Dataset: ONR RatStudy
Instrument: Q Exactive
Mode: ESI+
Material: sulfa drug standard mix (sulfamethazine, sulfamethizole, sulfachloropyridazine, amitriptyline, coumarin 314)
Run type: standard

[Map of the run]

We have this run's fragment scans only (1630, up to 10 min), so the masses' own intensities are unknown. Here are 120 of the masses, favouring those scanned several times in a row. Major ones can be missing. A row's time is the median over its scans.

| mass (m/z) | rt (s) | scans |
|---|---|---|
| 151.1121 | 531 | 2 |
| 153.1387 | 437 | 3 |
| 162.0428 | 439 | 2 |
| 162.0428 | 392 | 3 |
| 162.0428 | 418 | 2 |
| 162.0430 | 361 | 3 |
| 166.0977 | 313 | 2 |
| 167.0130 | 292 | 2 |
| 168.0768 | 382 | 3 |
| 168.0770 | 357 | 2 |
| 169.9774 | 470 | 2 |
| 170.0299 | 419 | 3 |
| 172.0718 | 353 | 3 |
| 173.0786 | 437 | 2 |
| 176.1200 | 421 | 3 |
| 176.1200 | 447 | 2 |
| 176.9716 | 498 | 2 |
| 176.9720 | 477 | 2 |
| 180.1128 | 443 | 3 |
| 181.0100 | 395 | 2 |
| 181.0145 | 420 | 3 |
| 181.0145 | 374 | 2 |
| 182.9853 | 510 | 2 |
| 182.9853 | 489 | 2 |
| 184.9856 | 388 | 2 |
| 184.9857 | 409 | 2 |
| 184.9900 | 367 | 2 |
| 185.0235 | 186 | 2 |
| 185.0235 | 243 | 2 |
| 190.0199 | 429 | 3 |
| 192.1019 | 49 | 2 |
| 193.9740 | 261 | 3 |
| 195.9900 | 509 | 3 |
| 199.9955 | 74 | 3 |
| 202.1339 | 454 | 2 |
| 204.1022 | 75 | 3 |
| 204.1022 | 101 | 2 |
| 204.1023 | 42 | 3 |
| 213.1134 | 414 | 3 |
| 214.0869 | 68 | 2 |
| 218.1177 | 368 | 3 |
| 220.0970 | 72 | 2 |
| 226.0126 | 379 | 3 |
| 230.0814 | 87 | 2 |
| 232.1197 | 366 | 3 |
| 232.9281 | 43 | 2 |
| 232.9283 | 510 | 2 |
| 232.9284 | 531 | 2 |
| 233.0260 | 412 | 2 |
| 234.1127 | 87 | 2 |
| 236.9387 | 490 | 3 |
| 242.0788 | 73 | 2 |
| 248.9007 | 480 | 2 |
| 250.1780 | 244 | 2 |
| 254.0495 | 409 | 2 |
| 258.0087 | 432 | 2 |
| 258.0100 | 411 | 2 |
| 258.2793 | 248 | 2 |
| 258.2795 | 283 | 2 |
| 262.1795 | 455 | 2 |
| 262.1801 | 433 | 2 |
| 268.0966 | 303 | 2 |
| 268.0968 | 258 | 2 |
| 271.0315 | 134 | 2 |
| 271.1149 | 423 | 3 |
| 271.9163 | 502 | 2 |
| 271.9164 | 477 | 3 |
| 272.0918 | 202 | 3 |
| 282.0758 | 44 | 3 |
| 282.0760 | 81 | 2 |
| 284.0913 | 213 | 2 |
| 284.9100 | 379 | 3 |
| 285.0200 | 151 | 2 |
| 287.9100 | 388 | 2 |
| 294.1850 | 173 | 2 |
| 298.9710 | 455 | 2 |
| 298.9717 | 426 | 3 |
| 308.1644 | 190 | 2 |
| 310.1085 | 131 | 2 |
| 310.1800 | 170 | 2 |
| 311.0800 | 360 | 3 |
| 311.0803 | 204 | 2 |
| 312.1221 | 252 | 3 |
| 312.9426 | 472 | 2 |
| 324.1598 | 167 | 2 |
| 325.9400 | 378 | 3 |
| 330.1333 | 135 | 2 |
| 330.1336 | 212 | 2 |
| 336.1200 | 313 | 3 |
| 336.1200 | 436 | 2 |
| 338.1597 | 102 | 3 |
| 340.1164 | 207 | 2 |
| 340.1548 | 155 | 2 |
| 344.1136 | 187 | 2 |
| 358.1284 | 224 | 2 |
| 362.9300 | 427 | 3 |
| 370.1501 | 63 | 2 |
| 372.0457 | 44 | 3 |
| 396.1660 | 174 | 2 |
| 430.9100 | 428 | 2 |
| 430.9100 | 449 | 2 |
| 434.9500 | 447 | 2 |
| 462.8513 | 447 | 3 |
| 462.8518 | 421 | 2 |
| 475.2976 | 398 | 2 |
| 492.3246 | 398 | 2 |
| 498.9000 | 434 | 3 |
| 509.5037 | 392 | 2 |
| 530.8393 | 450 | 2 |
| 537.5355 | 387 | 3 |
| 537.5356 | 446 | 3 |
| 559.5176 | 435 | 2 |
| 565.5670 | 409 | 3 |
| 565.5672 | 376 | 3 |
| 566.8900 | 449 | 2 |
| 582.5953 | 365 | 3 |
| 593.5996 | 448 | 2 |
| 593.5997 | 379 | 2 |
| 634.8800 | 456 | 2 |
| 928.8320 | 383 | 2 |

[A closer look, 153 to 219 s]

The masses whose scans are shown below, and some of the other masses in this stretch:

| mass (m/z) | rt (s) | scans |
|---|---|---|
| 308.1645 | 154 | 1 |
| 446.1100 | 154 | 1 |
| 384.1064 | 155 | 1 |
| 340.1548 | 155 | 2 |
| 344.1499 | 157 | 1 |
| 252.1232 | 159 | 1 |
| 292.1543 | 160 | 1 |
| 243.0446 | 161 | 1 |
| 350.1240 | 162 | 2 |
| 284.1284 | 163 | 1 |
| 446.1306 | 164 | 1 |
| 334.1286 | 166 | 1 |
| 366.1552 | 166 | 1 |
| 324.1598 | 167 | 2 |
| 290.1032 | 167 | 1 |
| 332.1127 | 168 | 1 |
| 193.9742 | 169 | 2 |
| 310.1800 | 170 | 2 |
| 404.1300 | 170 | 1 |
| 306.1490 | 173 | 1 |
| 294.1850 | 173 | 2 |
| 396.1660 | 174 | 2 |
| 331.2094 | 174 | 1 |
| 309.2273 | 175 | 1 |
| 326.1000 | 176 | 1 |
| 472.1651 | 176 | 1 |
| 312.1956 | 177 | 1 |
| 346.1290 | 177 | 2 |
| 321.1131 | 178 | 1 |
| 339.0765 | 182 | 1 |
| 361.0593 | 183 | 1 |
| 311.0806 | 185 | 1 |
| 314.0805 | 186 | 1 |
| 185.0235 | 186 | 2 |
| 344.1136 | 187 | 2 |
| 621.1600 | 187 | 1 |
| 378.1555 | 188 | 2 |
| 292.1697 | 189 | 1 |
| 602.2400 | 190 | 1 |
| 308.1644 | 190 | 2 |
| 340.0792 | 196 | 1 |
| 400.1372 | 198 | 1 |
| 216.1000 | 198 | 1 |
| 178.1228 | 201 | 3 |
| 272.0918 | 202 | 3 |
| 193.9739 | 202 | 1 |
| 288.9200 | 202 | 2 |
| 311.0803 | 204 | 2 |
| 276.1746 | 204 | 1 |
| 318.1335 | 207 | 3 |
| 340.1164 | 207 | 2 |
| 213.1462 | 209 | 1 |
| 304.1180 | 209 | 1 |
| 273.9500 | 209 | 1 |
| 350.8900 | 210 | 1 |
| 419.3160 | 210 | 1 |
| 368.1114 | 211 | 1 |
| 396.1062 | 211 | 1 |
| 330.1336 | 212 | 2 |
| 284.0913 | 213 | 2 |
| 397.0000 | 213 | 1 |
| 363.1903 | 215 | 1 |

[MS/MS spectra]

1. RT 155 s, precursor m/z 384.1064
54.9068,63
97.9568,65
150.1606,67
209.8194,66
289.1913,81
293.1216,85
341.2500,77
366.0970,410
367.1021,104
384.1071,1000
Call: Precursor loses H2O to 366.0970. Candidate ion formulas, none certain: C13H23NO10P+ 0.79. Top candidate: [M+H]+ of C13H22NO10P.

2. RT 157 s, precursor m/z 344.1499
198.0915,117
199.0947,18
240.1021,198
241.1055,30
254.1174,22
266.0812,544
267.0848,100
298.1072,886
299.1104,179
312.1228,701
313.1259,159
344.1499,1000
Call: C19H22NO5+; most likely C19H21NO5 as [M+H]+. No structure assigned.
Peak formulas, by exact mass: m/z 198.0915 C13H12NO+ loss of C6H10O4; m/z 240.1021 C15H14NO2+ loss of C4H8O3; m/z 266.0812 C16H12NO3+; m/z 298.1072 C17H16NO4+ loss of C2H6O; m/z 312.1228 C18H18NO4+ loss of CH4O; m/z 344.1499 C19H22NO5+ (precursor)

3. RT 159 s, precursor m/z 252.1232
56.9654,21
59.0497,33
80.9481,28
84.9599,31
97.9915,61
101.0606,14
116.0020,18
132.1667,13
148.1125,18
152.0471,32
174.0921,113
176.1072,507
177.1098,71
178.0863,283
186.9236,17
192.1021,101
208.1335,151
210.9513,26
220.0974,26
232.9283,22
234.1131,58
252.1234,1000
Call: C13H18NO4+; most likely C13H17NO4 as [M+H]+. No structure assigned.
Peak formulas, by exact mass: m/z 59.0497 C3H7O+ loss of C10H11NO3; m/z 174.0921 C11H12NO+ loss of C2H6O3; m/z 176.1072 C11H14NO+ loss of C2H4O3; m/z 178.0863 C10H12NO2+ loss of C3H6O2; m/z 192.1021 C11H14NO2+ loss of C2H4O2; m/z 208.1335 C12H18NO2+ loss of CO2; m/z 220.0974 C12H14NO3+ loss of CH4O; m/z 234.1131 C13H16NO3+ loss of H2O; m/z 252.1234 C13H18NO4+ (precursor)
Chance of each structure for C13H17NO4 [M+H]+: C=CC1=CC(C(C)(C)C(=O)O)C=CN1C(=O)OC, p=0.05; COC(=O)c1c(C=C(C)C(=O)O)c(C)n(C)c1C, p=0.05; not listed, p=0.90

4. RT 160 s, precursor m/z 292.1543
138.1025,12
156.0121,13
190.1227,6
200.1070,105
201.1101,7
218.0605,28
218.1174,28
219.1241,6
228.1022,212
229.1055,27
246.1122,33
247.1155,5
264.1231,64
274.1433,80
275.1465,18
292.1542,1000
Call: C16H22NO4+; most likely C16H21NO4 as [M+H]+. No structure assigned.
Peak formulas, by exact mass: m/z 200.1070 C13H14NO+ loss of C3H8O3; m/z 218.1174 C13H16NO2+ loss of C3H6O2; m/z 228.1022 C14H14NO2+; m/z 246.1122 C14H16NO3+ loss of C2H6O; m/z 264.1231 C14H18NO4+ loss of C2H4; m/z 274.1433 C16H20NO3+ loss of H2O; m/z 292.1542 C16H22NO4+ (precursor)

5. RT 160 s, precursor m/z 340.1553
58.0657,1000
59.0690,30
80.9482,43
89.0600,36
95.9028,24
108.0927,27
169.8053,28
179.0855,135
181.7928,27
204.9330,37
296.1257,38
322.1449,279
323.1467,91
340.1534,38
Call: The ion is C20H22NO4+.
Peak formulas, by exact mass: m/z 58.0657 C3H8N+; m/z 179.0855 C14H11+ loss of C6H11NO4; m/z 322.1449 C20H20NO3+ loss of H2O; m/z 340.1534 C20H22NO4+ (precursor)

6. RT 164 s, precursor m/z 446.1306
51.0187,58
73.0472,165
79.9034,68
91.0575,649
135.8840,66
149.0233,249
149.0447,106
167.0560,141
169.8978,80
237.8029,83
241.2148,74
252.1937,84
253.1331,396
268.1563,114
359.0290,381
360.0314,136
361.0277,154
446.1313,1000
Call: Reads as metal adduct ion.

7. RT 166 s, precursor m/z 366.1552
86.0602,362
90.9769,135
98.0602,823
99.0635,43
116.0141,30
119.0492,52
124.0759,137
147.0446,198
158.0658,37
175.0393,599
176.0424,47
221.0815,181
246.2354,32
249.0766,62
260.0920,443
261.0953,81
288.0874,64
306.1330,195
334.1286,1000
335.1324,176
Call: C18H24NO7+; most likely C18H23NO7 as [M+H]+. No structure assigned.
Peak formulas, by exact mass: m/z 86.0602 C4H8NO+; m/z 98.0602 C5H8NO+; m/z 119.0492 C8H7O+; m/z 124.0759 C7H10NO+; m/z 147.0446 C9H7O2+; m/z 175.0393 C10H7O3+ loss of C8H17NO4; m/z 221.0815 C12H13O4+ loss of C6H11NO3; m/z 249.0766 C13H13O5+ loss of C5H11NO2; m/z 260.0920 C14H14NO4+ loss of C4H10O3; m/z 288.0874 C15H14NO5+; m/z 306.1330 C16H20NO5+ loss of C2H4O2; m/z 334.1286 C17H20NO6+ loss of CH4O

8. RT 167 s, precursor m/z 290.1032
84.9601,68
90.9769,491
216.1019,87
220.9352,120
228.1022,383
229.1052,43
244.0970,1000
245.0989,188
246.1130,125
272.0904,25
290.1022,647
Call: Precursor loses CO2 to 246.1130, CH2O2 to 244.0970.

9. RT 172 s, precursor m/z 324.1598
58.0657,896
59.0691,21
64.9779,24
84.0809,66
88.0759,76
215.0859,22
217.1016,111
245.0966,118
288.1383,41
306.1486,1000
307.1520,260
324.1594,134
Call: C20H22NO3+; most likely C20H21NO3 as [M+H]+. No structure assigned.
Peak formulas, by exact mass: m/z 58.0657 C3H8N+; m/z 84.0809 C5H10N+; m/z 88.0759 C4H10NO+; m/z 217.1016 C17H13+ loss of C3H9NO3; m/z 245.0966 C18H13O+; m/z 288.1383 C20H18NO+ loss of 2 H2O; m/z 306.1486 C20H20NO2+ loss of H2O; m/z 324.1594 C20H22NO3+ (precursor)

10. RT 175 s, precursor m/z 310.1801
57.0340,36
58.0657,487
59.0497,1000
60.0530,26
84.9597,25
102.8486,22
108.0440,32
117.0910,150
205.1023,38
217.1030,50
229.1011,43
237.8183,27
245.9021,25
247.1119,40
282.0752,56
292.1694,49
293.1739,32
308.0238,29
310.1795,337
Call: The ion is C20H24NO2+.
Peak formulas, by exact mass: m/z 58.0657 C3H8N+; m/z 59.0497 C3H7O+; m/z 117.0910 C6H13O2+ loss of C14H11N; m/z 217.1030 C17H13+; m/z 229.1011 C18H13+; m/z 292.1694 C20H22NO+ loss of H2O; m/z 310.1795 C20H24NO2+ (precursor)

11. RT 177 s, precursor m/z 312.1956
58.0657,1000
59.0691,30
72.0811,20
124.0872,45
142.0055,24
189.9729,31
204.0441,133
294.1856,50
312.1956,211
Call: C20H26NO2+; most likely C20H25NO2 as [M+H]+. No structure assigned.
Peak formulas, by exact mass: m/z 58.0657 C3H8N+; m/z 294.1856 C20H24NO+ loss of H2O; m/z 312.1956 C20H26NO2+ (precursor)

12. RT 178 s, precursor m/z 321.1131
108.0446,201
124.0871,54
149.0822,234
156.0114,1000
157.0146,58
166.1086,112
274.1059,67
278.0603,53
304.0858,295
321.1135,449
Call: C13H17N6O2S+; most likely C13H16N6O2S as [M+H]+. No structure assigned. Class: Benzene and substituted derivatives.
Peak formulas, by exact mass: m/z 108.0446 C6H6NO+; m/z 124.0871 C6H10N3+ loss of C7H7N3O2S; m/z 149.0822 C7H9N4+ loss of C6H8N2O2S; m/z 156.0114 C6H6NO2S+ loss of C7H11N5; m/z 166.1086 C7H12N5+ loss of C6H5NO2S; m/z 304.0858 C13H14N5O2S+ loss of NH3; m/z 321.1135 C13H17N6O2S+ (precursor)
Chance of each structure for C13H16N6O2S [M+H]+: Cc1cc(C)nc(NC(N)=NS(=O)(=O)c2ccc(N)cc2)n1 (in silico), p=0.23; not listed, p=0.77

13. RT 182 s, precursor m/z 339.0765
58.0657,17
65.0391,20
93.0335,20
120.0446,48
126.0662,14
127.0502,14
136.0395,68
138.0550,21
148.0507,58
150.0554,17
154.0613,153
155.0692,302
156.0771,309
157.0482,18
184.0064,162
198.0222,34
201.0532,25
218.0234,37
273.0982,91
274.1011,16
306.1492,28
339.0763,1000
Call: C13H15N4O5S+; most likely C13H14N4O5S as [M+H]+. No structure assigned. Class: Benzene and substituted derivatives.
Peak formulas, by exact mass: m/z 58.0657 C3H8N+; m/z 65.0391 C5H5+; m/z 93.0335 C6H5O+; m/z 120.0446 C7H6NO+; m/z 126.0662 C5H8N3O+; m/z 127.0502 C5H7N2O2+; m/z 136.0395 C7H6NO2+; m/z 138.0550 C7H8NO2+; m/z 148.0507 C7H6N3O+ loss of C6H9NO4S; m/z 154.0613 C6H8N3O2+ loss of C7H7NO3S; m/z 156.0771 C6H10N3O2+ loss of C7H5NO3S; m/z 184.0064 C7H6NO3S+ loss of C6H9N3O2; m/z 198.0222 C8H8NO3S+ loss of C5H7N3O2; m/z 218.0234 C6H8N3O4S+ loss of C7H7NO; m/z 273.0982 C13H13N4O3+ loss of H2O2S; m/z 339.0763 C13H15N4O5S+ (precursor)
Chance of each structure for C13H14N4O5S [M+H]+: COc1cc(NS(=O)(=O)c2ccc(NC=O)cc2)nc(OC)n1, p=0.49; COc1cc(OC)nc(NS(=O)(=O)c2ccc(NC=O)cc2)n1 (in silico), p=0.06; not listed, p=0.45

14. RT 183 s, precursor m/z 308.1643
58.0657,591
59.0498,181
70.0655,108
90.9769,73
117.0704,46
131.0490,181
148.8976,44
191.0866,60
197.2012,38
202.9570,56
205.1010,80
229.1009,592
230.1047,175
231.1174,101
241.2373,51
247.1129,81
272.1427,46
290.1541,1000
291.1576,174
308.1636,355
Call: C20H22NO2+; most likely C20H21NO2 as [M+H]+. No structure assigned.
Peak formulas, by exact mass: m/z 58.0657 C3H8N+; m/z 59.0498 C3H7O+; m/z 70.0655 C4H8N+; m/z 117.0704 C9H9+ loss of C11H13NO2; m/z 131.0490 C9H7O+ loss of C11H15NO; m/z 191.0866 C15H11+ loss of C5H11NO2; m/z 205.1010 C16H13+ loss of C4H9NO2; m/z 229.1009 C18H13+; m/z 231.1174 C18H15+ loss of C2H7NO2; m/z 247.1129 C18H15O+ loss of C2H7NO; m/z 272.1427 C20H18N+ loss of 2 H2O; m/z 290.1541 C20H20NO+ loss of H2O; m/z 308.1636 C20H22NO2+ (precursor)

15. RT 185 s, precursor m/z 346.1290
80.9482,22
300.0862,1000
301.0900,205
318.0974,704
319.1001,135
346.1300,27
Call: C18H20NO6+; most likely C18H19NO6 as [M+H]+. No structure assigned.
Peak formulas, by exact mass: m/z 300.0862 C16H14NO5+ loss of C2H6O; m/z 318.0974 C16H16NO6+ loss of C2H4; m/z 346.1300 C18H20NO6+ (precursor)

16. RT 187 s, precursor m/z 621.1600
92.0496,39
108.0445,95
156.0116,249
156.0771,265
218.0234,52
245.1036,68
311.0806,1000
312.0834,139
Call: The ion is C24H29N8O8S2+.
Peak formulas, by exact mass: m/z 108.0445 C6H6NO+; m/z 156.0116 C6H6NO2S+; m/z 156.0771 C6H10N3O2+

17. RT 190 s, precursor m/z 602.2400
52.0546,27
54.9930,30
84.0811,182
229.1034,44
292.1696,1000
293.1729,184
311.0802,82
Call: Low-mass fragments fit 84.0811 C5H10N+. Candidate ion formulas, none certain: C34H36NO9+ 0.14.

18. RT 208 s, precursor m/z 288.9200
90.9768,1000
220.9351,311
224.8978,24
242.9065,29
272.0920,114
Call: Reads as inorganic or metal-containing ion. A better scan would help confirm this.

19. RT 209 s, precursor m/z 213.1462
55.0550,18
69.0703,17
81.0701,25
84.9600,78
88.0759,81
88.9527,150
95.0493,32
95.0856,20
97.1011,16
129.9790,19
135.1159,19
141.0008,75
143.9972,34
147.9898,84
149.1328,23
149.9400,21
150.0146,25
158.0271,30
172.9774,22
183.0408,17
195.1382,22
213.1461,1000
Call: The ion is C10H22NaO3+. Another ion of the same compound would help confirm this.

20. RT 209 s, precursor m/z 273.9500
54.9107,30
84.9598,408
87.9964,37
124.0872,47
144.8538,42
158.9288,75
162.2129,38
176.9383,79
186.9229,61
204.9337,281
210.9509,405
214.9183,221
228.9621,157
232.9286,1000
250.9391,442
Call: Reads as inorganic or metal-containing ion.

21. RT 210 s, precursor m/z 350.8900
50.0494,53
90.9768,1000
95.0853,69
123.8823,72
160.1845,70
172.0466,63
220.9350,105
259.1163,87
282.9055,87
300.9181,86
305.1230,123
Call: Reads as inorganic or metal-containing ion. A better scan would help confirm this.

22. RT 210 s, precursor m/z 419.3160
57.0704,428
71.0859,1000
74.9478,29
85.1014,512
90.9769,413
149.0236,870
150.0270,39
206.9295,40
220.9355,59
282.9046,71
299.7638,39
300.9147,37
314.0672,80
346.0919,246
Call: C26H43O4+; most likely C26H42O4 as [M+H]+. No structure assigned.
Peak formulas, by exact mass: m/z 57.0704 C4H9+; m/z 71.0859 C5H11+; m/z 85.1014 C6H13+; m/z 149.0236 C8H5O3+

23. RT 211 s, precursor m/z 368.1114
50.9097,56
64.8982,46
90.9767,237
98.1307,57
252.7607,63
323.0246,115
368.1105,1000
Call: The ion is C18H19NNaO6+. Another ion of the same compound would help confirm this.

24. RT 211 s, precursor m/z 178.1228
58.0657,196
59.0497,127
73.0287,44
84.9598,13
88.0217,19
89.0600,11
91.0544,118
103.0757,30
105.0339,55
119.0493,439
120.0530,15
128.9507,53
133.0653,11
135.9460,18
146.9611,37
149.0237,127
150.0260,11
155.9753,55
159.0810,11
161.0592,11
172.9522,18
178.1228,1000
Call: [M]+ of C11H16NO; best candidate, uncertain: trimethyl(phenacyl)azanium, C[N+](C)(C)CC(=O)c1ccccc1.
Peak formulas, by exact mass: m/z 58.0657 C3H8N+ loss of C8H8O; m/z 59.0497 C3H7O+ loss of C8H9N; m/z 91.0544 C7H7+ loss of C4H9NO; m/z 105.0339 C7H5O+ loss of C4H11N; m/z 119.0493 C8H7O+ loss of C3H9N; m/z 178.1228 C11H16NO+ (precursor)
Chance of each structure for C11H16NO [M]+: trimethyl(phenacyl)azanium, C[N+](C)(C)CC(=O)c1ccccc1, p=0.61; not listed, p=0.39

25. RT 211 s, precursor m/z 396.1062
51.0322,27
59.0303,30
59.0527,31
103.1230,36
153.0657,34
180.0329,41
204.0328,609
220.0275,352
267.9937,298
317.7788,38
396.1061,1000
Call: Ion formula probably C19H19NNaO7+. Another ion of the same compound would help confirm this.

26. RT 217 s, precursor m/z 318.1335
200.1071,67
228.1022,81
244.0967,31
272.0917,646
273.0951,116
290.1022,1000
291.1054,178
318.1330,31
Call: C17H20NO5+; most likely C17H19NO5 as [M+H]+. No structure assigned.
Peak formulas, by exact mass: m/z 200.1071 C13H14NO+ loss of C4H6O4; m/z 228.1022 C14H14NO2+ loss of C3H6O3; m/z 272.0917 C15H14NO4+ loss of C2H6O; m/z 290.1022 C15H16NO5+ loss of C2H4; m/z 318.1330 C17H20NO5+ (precursor)

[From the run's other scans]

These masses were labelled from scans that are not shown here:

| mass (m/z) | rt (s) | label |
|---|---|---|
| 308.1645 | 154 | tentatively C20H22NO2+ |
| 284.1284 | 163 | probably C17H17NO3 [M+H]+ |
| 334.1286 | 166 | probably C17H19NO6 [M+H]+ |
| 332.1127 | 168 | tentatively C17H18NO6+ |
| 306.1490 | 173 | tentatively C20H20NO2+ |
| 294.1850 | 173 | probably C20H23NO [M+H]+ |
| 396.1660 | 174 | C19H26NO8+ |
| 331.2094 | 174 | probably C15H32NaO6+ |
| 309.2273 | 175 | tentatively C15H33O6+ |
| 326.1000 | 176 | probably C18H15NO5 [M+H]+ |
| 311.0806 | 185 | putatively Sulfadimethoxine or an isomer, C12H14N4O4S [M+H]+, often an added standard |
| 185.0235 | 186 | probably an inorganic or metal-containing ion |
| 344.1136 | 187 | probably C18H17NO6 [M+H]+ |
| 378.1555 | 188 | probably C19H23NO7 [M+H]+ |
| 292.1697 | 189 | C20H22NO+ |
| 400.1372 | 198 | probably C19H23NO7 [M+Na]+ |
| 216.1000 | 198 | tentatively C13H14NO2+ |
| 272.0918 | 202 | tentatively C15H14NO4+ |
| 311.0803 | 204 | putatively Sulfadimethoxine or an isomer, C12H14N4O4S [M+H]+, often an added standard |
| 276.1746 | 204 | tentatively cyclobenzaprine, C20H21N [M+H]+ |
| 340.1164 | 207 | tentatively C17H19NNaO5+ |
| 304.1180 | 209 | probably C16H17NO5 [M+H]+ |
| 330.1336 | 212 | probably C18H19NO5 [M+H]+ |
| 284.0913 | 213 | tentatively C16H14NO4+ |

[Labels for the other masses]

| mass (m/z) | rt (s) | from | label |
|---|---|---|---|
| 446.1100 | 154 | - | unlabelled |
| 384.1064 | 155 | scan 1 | unlabelled |
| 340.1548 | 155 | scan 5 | C20H22NO4+ |
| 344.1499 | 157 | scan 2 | probably C19H21NO5 [M+H]+ |
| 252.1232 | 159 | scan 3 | probably C13H17NO4 [M+H]+ |
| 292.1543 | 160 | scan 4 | probably C16H21NO4 [M+H]+ |
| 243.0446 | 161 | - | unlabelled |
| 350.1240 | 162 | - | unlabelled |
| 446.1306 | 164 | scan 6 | probably a metal adduct ion |
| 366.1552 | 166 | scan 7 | probably C18H23NO7 [M+H]+ |
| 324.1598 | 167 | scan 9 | probably C20H21NO3 [M+H]+ |
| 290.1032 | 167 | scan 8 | unlabelled |
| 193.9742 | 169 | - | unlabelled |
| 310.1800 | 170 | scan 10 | C20H24NO2+ |
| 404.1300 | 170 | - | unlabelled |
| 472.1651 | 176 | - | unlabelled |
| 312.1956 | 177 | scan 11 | probably C20H25NO2 [M+H]+ |
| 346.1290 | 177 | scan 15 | probably C18H19NO6 [M+H]+ |
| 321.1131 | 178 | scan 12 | probably C13H16N6O2S [M+H]+ |
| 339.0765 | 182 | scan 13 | probably C13H14N4O5S [M+H]+ |
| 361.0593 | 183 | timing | probably [M+Na]+ of the molecule that gives 339.0765 (C13H14N4O5S) |
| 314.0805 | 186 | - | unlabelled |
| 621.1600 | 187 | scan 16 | C24H29N8O8S2+ |
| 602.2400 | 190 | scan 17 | unlabelled |
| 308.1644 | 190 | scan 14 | probably C20H21NO2 [M+H]+ |
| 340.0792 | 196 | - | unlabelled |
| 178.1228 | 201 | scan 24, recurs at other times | tentatively trimethyl(phenacyl)azanium, C11H16NO [M]+ (perhaps background, or a peak's tail) |
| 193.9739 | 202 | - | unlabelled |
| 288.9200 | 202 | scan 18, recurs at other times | probably an inorganic or metal-containing ion (perhaps background, or a peak's tail) |
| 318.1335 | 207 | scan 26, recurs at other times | probably C17H19NO5 [M+H]+ (perhaps background, or a peak's tail) |
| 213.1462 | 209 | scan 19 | probably C10H22NaO3+ |
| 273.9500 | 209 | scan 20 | probably an inorganic or metal-containing ion |
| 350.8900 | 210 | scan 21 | probably an inorganic or metal-containing ion |
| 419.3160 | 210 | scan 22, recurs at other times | probably C26H42O4 [M+H]+ (perhaps background, or a peak's tail) |
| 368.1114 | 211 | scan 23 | probably C18H19NNaO6+ |
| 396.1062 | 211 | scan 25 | tentatively C19H19NNaO7+ |
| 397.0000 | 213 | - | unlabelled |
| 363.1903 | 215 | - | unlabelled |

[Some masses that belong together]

- At 182 s, 2 masses probably come from one molecule, C13H14N4O5S: 339.0765 [M+H]+ and 361.0593 [M+Na]+.